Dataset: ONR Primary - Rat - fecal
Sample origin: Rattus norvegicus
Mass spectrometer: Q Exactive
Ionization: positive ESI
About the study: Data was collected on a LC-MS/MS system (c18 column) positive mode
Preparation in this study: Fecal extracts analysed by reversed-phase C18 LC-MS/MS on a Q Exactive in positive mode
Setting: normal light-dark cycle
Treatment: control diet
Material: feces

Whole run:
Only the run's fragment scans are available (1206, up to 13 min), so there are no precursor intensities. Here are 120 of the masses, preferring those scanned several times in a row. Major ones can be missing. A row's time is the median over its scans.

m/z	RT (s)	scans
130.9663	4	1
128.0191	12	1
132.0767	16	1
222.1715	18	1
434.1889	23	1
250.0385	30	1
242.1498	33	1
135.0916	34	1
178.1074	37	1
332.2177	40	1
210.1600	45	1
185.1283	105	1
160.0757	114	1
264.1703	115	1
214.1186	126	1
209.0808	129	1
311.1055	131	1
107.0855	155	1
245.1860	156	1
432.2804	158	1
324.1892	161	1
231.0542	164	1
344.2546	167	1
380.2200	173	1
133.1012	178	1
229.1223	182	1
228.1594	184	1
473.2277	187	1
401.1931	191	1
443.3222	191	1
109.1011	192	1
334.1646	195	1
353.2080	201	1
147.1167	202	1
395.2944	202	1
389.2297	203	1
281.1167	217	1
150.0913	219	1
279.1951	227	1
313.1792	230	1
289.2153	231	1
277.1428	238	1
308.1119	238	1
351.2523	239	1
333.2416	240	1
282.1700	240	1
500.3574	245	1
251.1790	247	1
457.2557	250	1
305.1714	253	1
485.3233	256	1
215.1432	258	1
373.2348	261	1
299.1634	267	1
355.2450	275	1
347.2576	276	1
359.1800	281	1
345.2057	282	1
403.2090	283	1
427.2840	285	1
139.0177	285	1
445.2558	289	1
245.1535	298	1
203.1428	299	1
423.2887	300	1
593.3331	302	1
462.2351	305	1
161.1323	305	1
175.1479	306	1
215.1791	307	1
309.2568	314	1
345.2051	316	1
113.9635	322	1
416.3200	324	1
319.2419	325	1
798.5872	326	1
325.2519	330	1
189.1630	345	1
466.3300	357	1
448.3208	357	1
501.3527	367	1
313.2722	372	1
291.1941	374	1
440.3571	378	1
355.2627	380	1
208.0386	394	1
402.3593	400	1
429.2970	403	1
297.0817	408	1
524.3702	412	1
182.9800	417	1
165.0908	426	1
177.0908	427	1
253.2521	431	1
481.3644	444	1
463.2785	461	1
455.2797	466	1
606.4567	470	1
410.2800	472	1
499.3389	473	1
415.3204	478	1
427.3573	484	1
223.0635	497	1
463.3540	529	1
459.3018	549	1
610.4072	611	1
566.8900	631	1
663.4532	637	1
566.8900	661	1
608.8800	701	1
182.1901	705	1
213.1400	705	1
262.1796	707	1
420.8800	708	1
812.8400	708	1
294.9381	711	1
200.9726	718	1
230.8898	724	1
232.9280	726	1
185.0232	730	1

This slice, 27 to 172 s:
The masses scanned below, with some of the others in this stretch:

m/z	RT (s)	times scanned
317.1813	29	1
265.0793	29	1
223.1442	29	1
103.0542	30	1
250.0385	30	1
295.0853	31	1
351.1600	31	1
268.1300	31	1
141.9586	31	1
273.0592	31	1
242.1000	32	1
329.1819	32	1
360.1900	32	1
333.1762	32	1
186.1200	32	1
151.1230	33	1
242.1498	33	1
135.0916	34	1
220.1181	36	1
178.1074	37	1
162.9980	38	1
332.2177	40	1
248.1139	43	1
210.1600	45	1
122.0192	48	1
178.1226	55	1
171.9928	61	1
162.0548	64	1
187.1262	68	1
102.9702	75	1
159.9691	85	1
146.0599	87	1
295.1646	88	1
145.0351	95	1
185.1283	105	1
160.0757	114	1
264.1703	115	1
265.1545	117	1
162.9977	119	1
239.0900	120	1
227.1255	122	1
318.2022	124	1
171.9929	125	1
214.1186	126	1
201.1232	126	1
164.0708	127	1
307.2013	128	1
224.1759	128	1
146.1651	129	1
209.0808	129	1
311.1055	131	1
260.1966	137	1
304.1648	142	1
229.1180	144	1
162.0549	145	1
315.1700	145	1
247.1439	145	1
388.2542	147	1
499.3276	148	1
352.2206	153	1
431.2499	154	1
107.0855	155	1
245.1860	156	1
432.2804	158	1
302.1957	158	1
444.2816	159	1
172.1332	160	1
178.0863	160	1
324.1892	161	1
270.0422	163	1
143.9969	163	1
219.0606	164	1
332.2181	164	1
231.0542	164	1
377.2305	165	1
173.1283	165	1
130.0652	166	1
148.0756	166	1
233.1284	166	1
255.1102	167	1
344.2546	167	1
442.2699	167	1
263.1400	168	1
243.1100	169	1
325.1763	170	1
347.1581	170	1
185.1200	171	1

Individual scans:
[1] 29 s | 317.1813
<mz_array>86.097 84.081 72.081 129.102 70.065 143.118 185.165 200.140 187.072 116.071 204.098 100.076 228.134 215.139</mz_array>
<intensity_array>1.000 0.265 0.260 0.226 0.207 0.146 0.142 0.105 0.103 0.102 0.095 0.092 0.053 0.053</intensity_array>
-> Ion C13H25N4O5+, likely [M+H]+ of C13H24N4O5; structure open. Estimated probability 0.97.
Peaks:
  70.065: C4H8N+
  72.081: C4H10N+
  84.081: C5H10N+
  86.097: C5H12N+
  100.076: C5H10NO+
  116.071: C5H10NO2+
  129.102: C6H13N2O+
  143.118: C7H15N2O+
  185.165: C10H21N2O+
  187.072: C7H11N2O4+
  200.140: C9H18N3O2+
  204.098: C7H14N3O4+
  215.139: C10H19N2O3+
  228.134: C10H18N3O3+ (loss of C3H7NO2)

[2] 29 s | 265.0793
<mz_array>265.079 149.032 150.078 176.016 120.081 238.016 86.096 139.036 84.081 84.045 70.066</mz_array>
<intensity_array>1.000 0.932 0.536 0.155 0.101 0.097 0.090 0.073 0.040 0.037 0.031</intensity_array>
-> [M+Na]+ of C10H14N2O5, probably Thymidine, Cc1cn(C2CC(O)C(CO)O2)c(=O)[nH]c1=O. Estimated probability 0.79. Likely class: Pyrimidine nucleosides.
Peaks:
  84.081: C5H10N+
  86.096: C5H12N+
  120.081: C8H10N+
  139.036: C5H8NaO3+
  149.032: C5H6N2NaO2+
  265.079: C10H14N2NaO5+ (precursor)
Structure candidates for C10H14N2O5 [M+Na]+, most likely first:
  Thymidine, Cc1cn(C2CC(O)C(CO)O2)c(=O)[nH]c1=O, p=0.79
  none of these, p=0.21

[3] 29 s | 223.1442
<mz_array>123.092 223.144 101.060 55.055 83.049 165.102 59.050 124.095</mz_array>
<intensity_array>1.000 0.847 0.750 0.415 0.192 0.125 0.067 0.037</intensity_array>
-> Best ion formula, uncertain: C12H19N2O2+. Estimated probability 0.84.
Peaks:
  55.055: C4H7+
  59.050: C3H7O+
  83.049: C5H7O+
  101.060: C5H9O2+
  123.092: C7H11N2+
  165.102: C9H13N2O+ (loss of C3H6O)
  223.144: C12H19N2O2+ (precursor)

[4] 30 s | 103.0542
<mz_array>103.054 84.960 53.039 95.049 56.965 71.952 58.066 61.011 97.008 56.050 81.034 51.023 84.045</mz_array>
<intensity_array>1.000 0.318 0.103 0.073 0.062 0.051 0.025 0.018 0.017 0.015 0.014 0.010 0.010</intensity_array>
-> Ion formula C8H7+; adduct and structure open. This scan alone may not settle the call.

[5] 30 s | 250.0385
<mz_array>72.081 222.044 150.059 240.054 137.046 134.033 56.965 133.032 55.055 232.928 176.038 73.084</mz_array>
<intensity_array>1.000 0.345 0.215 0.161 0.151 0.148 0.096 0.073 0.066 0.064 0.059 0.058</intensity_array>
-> Losses from the precursor: CO to 222.044. By mass alone: 72.081 C4H10N+, 55.055 C4H7+. Ranked ion formulas (unconfirmed): C8H12NO6S+ 0.47. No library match.

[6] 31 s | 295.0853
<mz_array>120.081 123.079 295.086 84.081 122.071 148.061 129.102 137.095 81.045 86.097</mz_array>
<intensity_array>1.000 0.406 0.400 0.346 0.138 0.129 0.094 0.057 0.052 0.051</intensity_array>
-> Best ion formula, uncertain: C12H15N4O3S+. Estimated probability 0.72.
Peaks:
  81.045: C4H5N2+
  84.081: C5H10N+
  120.081: C8H10N+
  122.071: C6H8N3+
  123.079: C6H9N3+•
  295.086: C12H15N4O3S+ (precursor)
Structure candidates for C12H14N4O3S [M+H]+, most likely first:
  Cc1ncc(Cn2c(C)c(CC(=O)O)sc2=O)c(N)n1 (in silico), p=0.13
  none of these, p=0.87

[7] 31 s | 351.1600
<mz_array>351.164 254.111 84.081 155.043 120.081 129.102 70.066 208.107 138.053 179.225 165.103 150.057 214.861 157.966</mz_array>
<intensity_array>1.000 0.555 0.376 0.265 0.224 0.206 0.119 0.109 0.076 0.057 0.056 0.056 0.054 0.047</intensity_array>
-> By mass alone: 120.081 C8H10N+, 84.081 C5H10N+, 70.066 C4H8N+. No formula scored well. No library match.

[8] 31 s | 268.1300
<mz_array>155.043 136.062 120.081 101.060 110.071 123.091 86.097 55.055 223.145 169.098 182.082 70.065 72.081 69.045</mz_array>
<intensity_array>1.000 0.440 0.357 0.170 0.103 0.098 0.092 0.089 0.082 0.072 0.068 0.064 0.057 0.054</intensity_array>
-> By mass alone: 123.091 C7H11N2+, 120.081 C8H10N+, 86.097 C5H12N+, 72.081 C4H10N+, 70.065 C4H8N+, 69.045 C3H5N2+, 55.055 C4H7+. No formula scored well. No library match.

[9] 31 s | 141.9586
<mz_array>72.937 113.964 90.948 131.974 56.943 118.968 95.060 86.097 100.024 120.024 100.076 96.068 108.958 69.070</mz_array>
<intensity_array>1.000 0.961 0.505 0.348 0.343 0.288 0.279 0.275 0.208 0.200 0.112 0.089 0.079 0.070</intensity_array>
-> Reads as inorganic or metal-containing ion. Estimated probability 0.80.

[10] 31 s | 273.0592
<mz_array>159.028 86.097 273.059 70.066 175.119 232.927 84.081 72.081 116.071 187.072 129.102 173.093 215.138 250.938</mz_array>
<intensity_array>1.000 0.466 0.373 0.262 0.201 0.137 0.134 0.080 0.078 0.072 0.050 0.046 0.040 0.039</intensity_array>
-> Ion C10H10N4NaO4+, likely [M+Na]+ of C10H10N4O4; structure open. This scan alone may not settle the call. Estimated probability 0.74.
Peaks:
  70.066: C4H8N+
  159.028: C5H4N4NaO+
  273.059: C10H10N4NaO4+ (precursor)
Structure candidates for C10H10N4O4 [M+Na]+, most likely first:
  O=c1[nH]cnc2c1ncn2C1OC(CO)C2OC21, p=0.07
  O=c1[nH]cnc2c1ncn2C1OC(CO)=CC1O, p=0.03
  none of these, p=0.90

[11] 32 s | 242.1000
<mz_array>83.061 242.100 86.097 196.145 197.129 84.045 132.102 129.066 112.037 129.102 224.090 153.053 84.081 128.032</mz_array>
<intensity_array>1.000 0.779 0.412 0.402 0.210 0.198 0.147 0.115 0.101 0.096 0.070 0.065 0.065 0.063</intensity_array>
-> Ion formula C9H17NNaO5+; adduct and structure open.

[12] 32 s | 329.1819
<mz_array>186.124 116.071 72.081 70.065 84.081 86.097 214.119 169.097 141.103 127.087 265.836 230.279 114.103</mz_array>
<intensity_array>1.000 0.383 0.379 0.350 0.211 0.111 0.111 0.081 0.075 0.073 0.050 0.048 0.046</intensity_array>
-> [M+H]+ of C14H24N4O5; a weak lead is Asn-Val-Pro, CC(C)C(NC(=O)C(N)CC(N)=O)C(=O)N1CCCC1C(=O)O or something close to it. Estimated probability 0.59. Likely class: Carboxylic acids and derivatives.
Peaks:
  70.065: C4H8N+
  72.081: C4H10N+
  84.081: C5H10N+
  86.097: C5H12N+
  114.103: C5H12N3+
  116.071: C5H10NO2+
  127.087: C6H11N2O+
  141.103: C7H13N2O+
  169.097: C8H13N2O2+
  186.124: C8H16N3O2+
  214.119: C9H16N3O3+

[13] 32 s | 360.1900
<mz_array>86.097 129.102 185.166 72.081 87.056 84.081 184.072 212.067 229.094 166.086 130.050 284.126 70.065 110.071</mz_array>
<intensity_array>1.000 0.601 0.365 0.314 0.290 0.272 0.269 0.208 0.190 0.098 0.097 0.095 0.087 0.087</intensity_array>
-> [M+H]+ of C14H25N5O6; a weak lead is Asn-Asn-Ile, CCC(C)C(NC(=O)C(CC(N)=O)NC(=O)C(N)CC(N)=O)C(=O)O or something close to it. Estimated probability 0.51. Likely class: Polypeptides.
Peaks:
  70.065: C4H8N+
  72.081: C4H10N+
  84.081: C5H10N+
  86.097: C5H12N+
  87.056: C3H7N2O+
  110.071: C5H8N3+
  129.102: C6H13N2O+
  130.050: C5H8NO3+
  166.086: C9H12NO2+
  185.166: C10H21N2O+
  212.067: C8H10N3O4+
  229.094: C8H13N4O4+
Structure candidates for C14H25N5O6 [M+H]+, most likely first:
  Asn-Asn-Ile, CCC(C)C(NC(=O)C(CC(N)=O)NC(=O)C(N)CC(N)=O)C(=O)O, p=0.21
  Asn-Asn-Leu, CC(C)CC(NC(=O)C(CC(N)=O)NC(=O)C(N)CC(N)=O)C(=O)O, p=0.06
  none of these, p=0.73

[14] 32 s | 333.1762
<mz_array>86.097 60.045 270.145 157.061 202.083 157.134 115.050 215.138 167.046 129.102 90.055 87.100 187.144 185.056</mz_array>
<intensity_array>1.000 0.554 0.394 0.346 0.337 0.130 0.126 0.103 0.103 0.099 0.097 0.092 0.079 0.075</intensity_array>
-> [M+H]+ of C13H24N4O6; a weak lead is Leu-Asn-Ser, CC(C)CC(N)C(=O)NC(CC(N)=O)C(=O)NC(CO)C(=O)O or something close to it. Estimated probability 0.50.
Peaks:
  60.045: C2H6NO+
  86.097: C5H12N+
  90.055: C3H8NO2+
  115.050: C4H7N2O2+
  129.102: C6H13N2O+
  157.061: C6H9N2O3+
  157.134: C8H17N2O+
  167.046: C7H7N2O3+
  185.056: C7H9N2O4+
  187.144: C9H19N2O2+
  202.083: C7H12N3O4+
  270.145: C12H20N3O4+ (loss of CH5NO2)

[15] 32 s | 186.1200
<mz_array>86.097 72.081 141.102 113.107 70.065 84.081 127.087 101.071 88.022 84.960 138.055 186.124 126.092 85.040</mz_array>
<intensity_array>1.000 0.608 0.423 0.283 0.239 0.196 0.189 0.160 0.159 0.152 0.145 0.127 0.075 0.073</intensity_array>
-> By mass alone: 113.107 C6H13N2+, 86.097 C5H12N+, 72.081 C4H10N+. No formula scored well. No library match.

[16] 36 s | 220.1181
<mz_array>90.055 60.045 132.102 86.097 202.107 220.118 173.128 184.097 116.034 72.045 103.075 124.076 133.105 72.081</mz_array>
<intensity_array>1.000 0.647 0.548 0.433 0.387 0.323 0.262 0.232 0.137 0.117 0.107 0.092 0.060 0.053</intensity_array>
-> [M+H]+ of C9H17NO5, probably pantothenic acid, CC(C)(CO)C(O)C(=O)NCCC(=O)O. Estimated probability 0.83.
Peaks:
  60.045: C2H6NO+
  72.045: C3H6NO+
  72.081: C4H10N+
  86.097: C5H12N+
  90.055: C3H8NO2+
  103.075: C5H11O2+ (*C(O)C(C)(C)CO)
  116.034: C4H6NO3+ (*C(=O)NCCC(=O)O)
  124.076: C7H10NO+
  132.102: C6H14NO2+ (loss of C3H4O3)
  184.097: C9H14NO3+ (loss of 2 H2O)
  202.107: C9H16NO4+ (loss of H2O)
  220.118: C9H18NO5+ (precursor)
Structure candidates for C9H17NO5 [M+H]+, most likely first:
  pantothenic acid, CC(C)(CO)C(O)C(=O)NCCC(=O)O, p=0.83
  none of these, p=0.17

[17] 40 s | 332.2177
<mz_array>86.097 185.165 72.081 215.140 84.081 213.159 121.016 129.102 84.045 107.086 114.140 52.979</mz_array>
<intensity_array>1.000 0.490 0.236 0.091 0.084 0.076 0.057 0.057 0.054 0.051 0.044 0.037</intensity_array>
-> Ion C15H30N3O5+, likely [M+H]+ of C15H29N3O5; structure open. Estimated probability 0.96.
Peaks:
  72.081: C4H10N+
  84.045: C4H6NO+
  84.081: C5H10N+
  86.097: C5H12N+
  107.086: C8H11+
  129.102: C6H13N2O+
  185.165: C10H21N2O+
  213.159: C11H21N2O2+
  215.140: C10H19N2O3+
Structure candidates for C15H29N3O5 [M+H]+, most likely first:
  Leu-Val-Thr, CC(C)CC(N)C(=O)NC(C(=O)NC(C(=O)O)C(C)O)C(C)C, p=0.09
  Ile-Val-Thr, CCC(C)C(N)C(=O)NC(C(=O)NC(C(=O)O)C(C)O)C(C)C, p=0.03
  none of these, p=0.88

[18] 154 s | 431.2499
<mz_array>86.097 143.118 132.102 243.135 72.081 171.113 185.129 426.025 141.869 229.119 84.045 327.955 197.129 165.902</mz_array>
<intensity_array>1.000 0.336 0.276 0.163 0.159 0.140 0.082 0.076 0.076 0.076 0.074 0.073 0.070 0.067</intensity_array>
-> Ion C19H35N4O7+, likely [M+H]+ of C19H34N4O7; structure open. Estimated probability 0.96. Likely class: Polypeptides.
Peaks:
  72.081: C4H10N+
  84.045: C4H6NO+
  86.097: C5H12N+
  132.102: C6H14NO2+
  143.118: C7H15N2O+
  171.113: C8H15N2O2+
  185.129: C9H17N2O2+
  197.129: C10H17N2O2+
  229.119: C10H17N2O4+
  243.135: C11H19N2O4+

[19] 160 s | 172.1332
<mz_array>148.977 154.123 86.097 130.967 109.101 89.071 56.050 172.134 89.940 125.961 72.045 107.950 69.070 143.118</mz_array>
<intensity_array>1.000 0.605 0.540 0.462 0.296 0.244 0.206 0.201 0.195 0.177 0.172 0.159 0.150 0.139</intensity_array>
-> Best ion formula, uncertain: C9H18NO2+. Much of the strong signal is not assigned to this ion.

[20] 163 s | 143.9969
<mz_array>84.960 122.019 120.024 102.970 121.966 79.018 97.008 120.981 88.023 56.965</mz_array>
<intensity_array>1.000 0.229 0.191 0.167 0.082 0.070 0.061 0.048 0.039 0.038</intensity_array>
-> Reads as inorganic or metal-containing ion. This scan alone may not settle the call. Estimated probability 0.78.

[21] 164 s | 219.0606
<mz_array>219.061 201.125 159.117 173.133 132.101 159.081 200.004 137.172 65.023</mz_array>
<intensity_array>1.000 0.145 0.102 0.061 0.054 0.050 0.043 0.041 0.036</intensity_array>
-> No formula scored well. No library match.

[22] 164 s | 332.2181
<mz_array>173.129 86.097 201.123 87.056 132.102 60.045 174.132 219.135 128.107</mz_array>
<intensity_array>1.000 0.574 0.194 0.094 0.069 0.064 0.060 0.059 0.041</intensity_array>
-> Ion C15H30N3O5+, likely [M+H]+ of C15H29N3O5; structure open. Estimated probability 0.99. Likely class: Carboxylic acids and derivatives.
Peaks:
  60.045: C2H6NO+
  86.097: C5H12N+
  87.056: C3H7N2O+
  128.107: C7H14NO+
  132.102: C6H14NO2+
  173.129: C8H17N2O2+
  201.123: C9H17N2O3+
  219.135: C9H19N2O4+
Structure candidates for C15H29N3O5 [M+H]+, most likely first:
  Ser-Ile-Ile, CCC(C)C(NC(=O)C(NC(=O)C(N)CO)C(C)CC)C(=O)O, p=0.16
  Ser-Ile-Leu, CCC(C)C(NC(=O)C(N)CO)C(=O)NC(CC(C)C)C(=O)O, p=0.10
  Ser-Leu-Leu, CC(C)CC(NC(=O)C(CC(C)C)NC(=O)C(N)CO)C(=O)O, p=0.04
  Ser-Leu-Ile, CCC(C)C(NC(=O)C(CC(C)C)NC(=O)C(N)CO)C(=O)O, p=0.04
  none of these, p=0.66

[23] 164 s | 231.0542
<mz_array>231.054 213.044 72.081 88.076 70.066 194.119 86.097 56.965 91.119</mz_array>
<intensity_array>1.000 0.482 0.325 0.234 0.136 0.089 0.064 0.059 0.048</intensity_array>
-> Reads as metal adduct ion. This scan alone may not settle the call. Estimated probability 0.93.

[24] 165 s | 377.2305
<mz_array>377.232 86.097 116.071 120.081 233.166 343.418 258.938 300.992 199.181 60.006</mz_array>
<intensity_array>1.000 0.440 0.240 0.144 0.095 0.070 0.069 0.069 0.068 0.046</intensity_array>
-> By mass alone: 120.081 C8H10N+, 116.071 C5H10NO2+, 86.097 C5H12N+. No formula scored well. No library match.

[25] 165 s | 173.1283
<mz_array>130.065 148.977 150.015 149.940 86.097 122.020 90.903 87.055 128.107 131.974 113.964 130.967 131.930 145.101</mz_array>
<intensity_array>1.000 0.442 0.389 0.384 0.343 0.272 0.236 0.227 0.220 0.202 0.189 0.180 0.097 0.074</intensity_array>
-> Ion formula C8H17N2O2+; adduct and structure open. This scan alone may not settle the call. Much of the strong signal is not assigned to this ion.

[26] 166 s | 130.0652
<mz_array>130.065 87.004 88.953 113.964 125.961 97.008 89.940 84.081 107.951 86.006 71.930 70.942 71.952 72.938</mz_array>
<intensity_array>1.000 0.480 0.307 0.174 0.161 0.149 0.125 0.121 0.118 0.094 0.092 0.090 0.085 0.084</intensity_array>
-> Ion formula C9H8N+; adduct and structure open. Another ion of the same compound would help confirm this. Much of the strong signal is not assigned to this ion.

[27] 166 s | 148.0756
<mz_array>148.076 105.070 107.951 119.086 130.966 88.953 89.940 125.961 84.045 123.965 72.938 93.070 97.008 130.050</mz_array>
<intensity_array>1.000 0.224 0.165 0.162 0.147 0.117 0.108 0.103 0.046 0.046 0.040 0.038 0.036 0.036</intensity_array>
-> Best ion formula, uncertain: C9H10NO+.

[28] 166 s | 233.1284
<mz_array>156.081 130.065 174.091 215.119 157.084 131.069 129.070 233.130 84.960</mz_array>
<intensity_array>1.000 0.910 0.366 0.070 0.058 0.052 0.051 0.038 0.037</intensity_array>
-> Tentatively N-acetyl-l-tryptophanol, CC(=O)NC(CO)Cc1c[nH]c2ccccc12 (C13H16N2O2, [M+H]+). Estimated probability 0.62. Likely class: Indoles and derivatives.
Peaks:
  129.070: C10H9+
  130.065: C9H8N+
  156.081: C11H10N+ (loss of C2H7NO2)
  174.091: C11H12NO+ (loss of C2H5NO)
  233.130: C13H17N2O2+ (precursor)
Structure candidates for C13H16N2O2 [M+H]+, most likely first:
  N-acetyl-l-tryptophanol, CC(=O)NC(CO)Cc1c[nH]c2ccccc12, p=0.62
  none of these, p=0.38

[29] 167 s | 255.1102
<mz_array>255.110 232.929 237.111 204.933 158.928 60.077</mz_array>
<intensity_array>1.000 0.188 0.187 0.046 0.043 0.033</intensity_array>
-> Appears at about the same time as scan 28, and together they fit one molecule, C13H16N2O2, as [M+H]+ there and [M+Na]+ here. That would make the ion C13H16N2NaO2+.

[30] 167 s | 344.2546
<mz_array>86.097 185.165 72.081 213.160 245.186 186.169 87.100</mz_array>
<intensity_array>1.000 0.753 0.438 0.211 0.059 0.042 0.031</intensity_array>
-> Ion C17H34N3O4+, likely [M+H]+ of C17H33N3O4; structure open. Estimated probability 0.99. Likely class: Polypeptides.
Peaks:
  72.081: C4H10N+
  86.097: C5H12N+
  185.165: C10H21N2O+
  213.160: C11H21N2O2+
  245.186: C12H25N2O3+ (loss of C5H9NO)
Structure candidates for C17H33N3O4 [M+H]+, most likely first:
  Val-Ile-Ile, CCC(C)C(NC(=O)C(NC(=O)C(N)C(C)C)C(C)CC)C(=O)O, p=0.06
  Val-Ile-Leu, CCC(C)C(NC(=O)C(N)C(C)C)C(=O)NC(CC(C)C)C(=O)O, p=0.04
  Val-Leu-Ile, CCC(C)C(NC(=O)C(CC(C)C)NC(=O)C(N)C(C)C)C(=O)O, p=0.03
  none of these, p=0.87

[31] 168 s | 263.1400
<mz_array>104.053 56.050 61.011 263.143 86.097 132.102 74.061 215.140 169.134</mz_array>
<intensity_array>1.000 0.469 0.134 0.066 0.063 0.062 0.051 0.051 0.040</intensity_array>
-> By mass alone: 86.097 C5H12N+, 74.061 C3H8NO+, 56.050 C3H6N+. No formula scored well. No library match.

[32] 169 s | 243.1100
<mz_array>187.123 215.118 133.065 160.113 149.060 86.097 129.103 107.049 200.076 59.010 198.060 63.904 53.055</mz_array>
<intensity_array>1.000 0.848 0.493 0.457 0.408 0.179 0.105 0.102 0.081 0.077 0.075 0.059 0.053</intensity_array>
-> Ion C14H15N2O2+, likely [M+H]+ of C14H14N2O2; structure open. Estimated probability 0.84.
Peaks:
  107.049: C7H7O+
  133.065: C9H9O+
  149.060: C9H9O2+ (loss of C5H6N2)
  160.113: C11H14N+ (loss of C3HNO2)
  187.123: C12H15N2+ (loss of C2O2)
  215.118: C13H15N2O+ (loss of CO)

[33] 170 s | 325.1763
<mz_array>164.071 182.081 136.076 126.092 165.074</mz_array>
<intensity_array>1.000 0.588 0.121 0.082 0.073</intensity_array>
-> Best ion formula, uncertain: C19H26NaO3+. Another ion of the same compound would help confirm this. Much of the strong signal is not assigned to this ion.

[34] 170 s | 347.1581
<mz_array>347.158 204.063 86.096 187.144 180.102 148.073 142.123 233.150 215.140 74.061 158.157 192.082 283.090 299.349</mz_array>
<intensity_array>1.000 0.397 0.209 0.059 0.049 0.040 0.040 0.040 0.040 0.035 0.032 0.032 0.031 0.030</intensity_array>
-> By mass alone: 142.123 C8H16NO+, 86.096 C5H12N+, 74.061 C3H8NO+. No formula scored well. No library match.

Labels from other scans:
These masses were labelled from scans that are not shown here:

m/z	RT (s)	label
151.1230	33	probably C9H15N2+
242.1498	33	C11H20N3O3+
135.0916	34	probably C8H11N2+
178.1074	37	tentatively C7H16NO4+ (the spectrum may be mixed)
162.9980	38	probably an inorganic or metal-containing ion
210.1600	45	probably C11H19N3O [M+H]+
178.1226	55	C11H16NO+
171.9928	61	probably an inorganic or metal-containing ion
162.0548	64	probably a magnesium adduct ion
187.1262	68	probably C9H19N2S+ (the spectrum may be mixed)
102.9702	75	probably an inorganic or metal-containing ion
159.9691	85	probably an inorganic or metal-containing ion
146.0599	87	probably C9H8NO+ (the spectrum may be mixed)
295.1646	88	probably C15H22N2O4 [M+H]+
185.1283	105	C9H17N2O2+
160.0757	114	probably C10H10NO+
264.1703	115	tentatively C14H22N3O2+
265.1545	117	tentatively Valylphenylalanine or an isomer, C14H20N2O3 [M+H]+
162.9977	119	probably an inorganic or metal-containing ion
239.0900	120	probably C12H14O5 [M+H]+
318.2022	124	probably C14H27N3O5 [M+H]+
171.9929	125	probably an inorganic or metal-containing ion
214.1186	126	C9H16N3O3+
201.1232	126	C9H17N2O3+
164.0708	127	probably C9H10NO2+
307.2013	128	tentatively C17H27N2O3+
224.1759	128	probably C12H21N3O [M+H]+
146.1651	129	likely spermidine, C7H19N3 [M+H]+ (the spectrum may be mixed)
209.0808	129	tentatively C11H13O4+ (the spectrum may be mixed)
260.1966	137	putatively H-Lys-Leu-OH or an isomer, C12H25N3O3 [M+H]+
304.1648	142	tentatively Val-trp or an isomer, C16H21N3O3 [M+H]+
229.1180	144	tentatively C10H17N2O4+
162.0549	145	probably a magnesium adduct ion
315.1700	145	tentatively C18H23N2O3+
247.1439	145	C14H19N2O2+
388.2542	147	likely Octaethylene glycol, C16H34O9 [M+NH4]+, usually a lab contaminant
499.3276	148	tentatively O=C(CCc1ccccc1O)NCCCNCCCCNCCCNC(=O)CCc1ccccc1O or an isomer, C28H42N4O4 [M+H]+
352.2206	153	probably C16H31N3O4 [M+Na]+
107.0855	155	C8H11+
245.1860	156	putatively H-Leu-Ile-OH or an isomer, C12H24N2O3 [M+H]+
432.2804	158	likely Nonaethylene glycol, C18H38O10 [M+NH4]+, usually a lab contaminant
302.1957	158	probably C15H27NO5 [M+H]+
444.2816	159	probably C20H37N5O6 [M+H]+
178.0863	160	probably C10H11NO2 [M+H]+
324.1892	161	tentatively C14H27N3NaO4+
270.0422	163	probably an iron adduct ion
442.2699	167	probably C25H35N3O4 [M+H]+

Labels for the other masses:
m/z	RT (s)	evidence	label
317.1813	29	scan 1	probably C13H24N4O5 [M+H]+
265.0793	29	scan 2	likely Thymidine, C10H14N2O5 [M+Na]+
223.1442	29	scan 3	tentatively C12H19N2O2+
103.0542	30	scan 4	probably C8H7+
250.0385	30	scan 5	unknown
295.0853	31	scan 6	tentatively C12H15N4O3S+
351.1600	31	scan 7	unknown
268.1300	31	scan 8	unknown
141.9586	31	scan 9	probably an inorganic or metal-containing ion
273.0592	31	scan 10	probably C10H10N4O4 [M+Na]+
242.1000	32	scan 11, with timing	probably [M+Na]+ of the molecule that gives 220.1181 (likely pantothenic acid)
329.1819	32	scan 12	tentatively Asn-Val-Pro or an isomer, C14H24N4O5 [M+H]+
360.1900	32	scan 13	tentatively Asn-Asn-Ile or an isomer, C14H25N5O6 [M+H]+
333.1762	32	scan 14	tentatively Leu-Asn-Ser or an isomer, C13H24N4O6 [M+H]+
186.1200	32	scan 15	unknown
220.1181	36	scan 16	likely pantothenic acid, C9H17NO5 [M+H]+
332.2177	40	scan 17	probably C15H29N3O5 [M+H]+
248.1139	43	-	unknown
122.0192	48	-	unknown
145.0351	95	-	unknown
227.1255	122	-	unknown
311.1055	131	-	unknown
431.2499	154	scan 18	probably C19H34N4O7 [M+H]+
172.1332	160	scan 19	tentatively C9H18NO2+ (the spectrum may be mixed)
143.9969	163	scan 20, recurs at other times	probably an inorganic or metal-containing ion (perhaps background, or a peak's tail)
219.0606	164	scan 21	unknown
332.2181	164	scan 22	probably C15H29N3O5 [M+H]+
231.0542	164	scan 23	probably a metal adduct ion
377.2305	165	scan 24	unknown
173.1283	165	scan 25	probably C8H17N2O2+ (the spectrum may be mixed)
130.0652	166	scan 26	probably C9H8N+ (the spectrum may be mixed)
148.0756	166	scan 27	tentatively C9H10NO+
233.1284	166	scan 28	tentatively N-acetyl-l-tryptophanol, C13H16N2O2 [M+H]+
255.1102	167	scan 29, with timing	probably [M+Na]+ of the molecule that gives 233.1284 (tentatively N-acetyl-l-tryptophanol)
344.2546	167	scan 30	probably C17H33N3O4 [M+H]+
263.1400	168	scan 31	unknown
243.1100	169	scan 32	probably C14H14N2O2 [M+H]+
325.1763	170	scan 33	tentatively C19H26NaO3+ (the spectrum may be mixed)
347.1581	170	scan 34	unknown
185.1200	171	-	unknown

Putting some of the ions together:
- At 36 s, 2 masses probably come from one molecule, likely pantothenic acid (C9H17NO5): 220.1181 [M+H]+ and 242.1000 [M+Na]+.
- At 166 s, 2 masses probably come from one molecule, tentatively N-acetyl-l-tryptophanol (C13H16N2O2): 233.1284 [M+H]+ and 255.1102 [M+Na]+.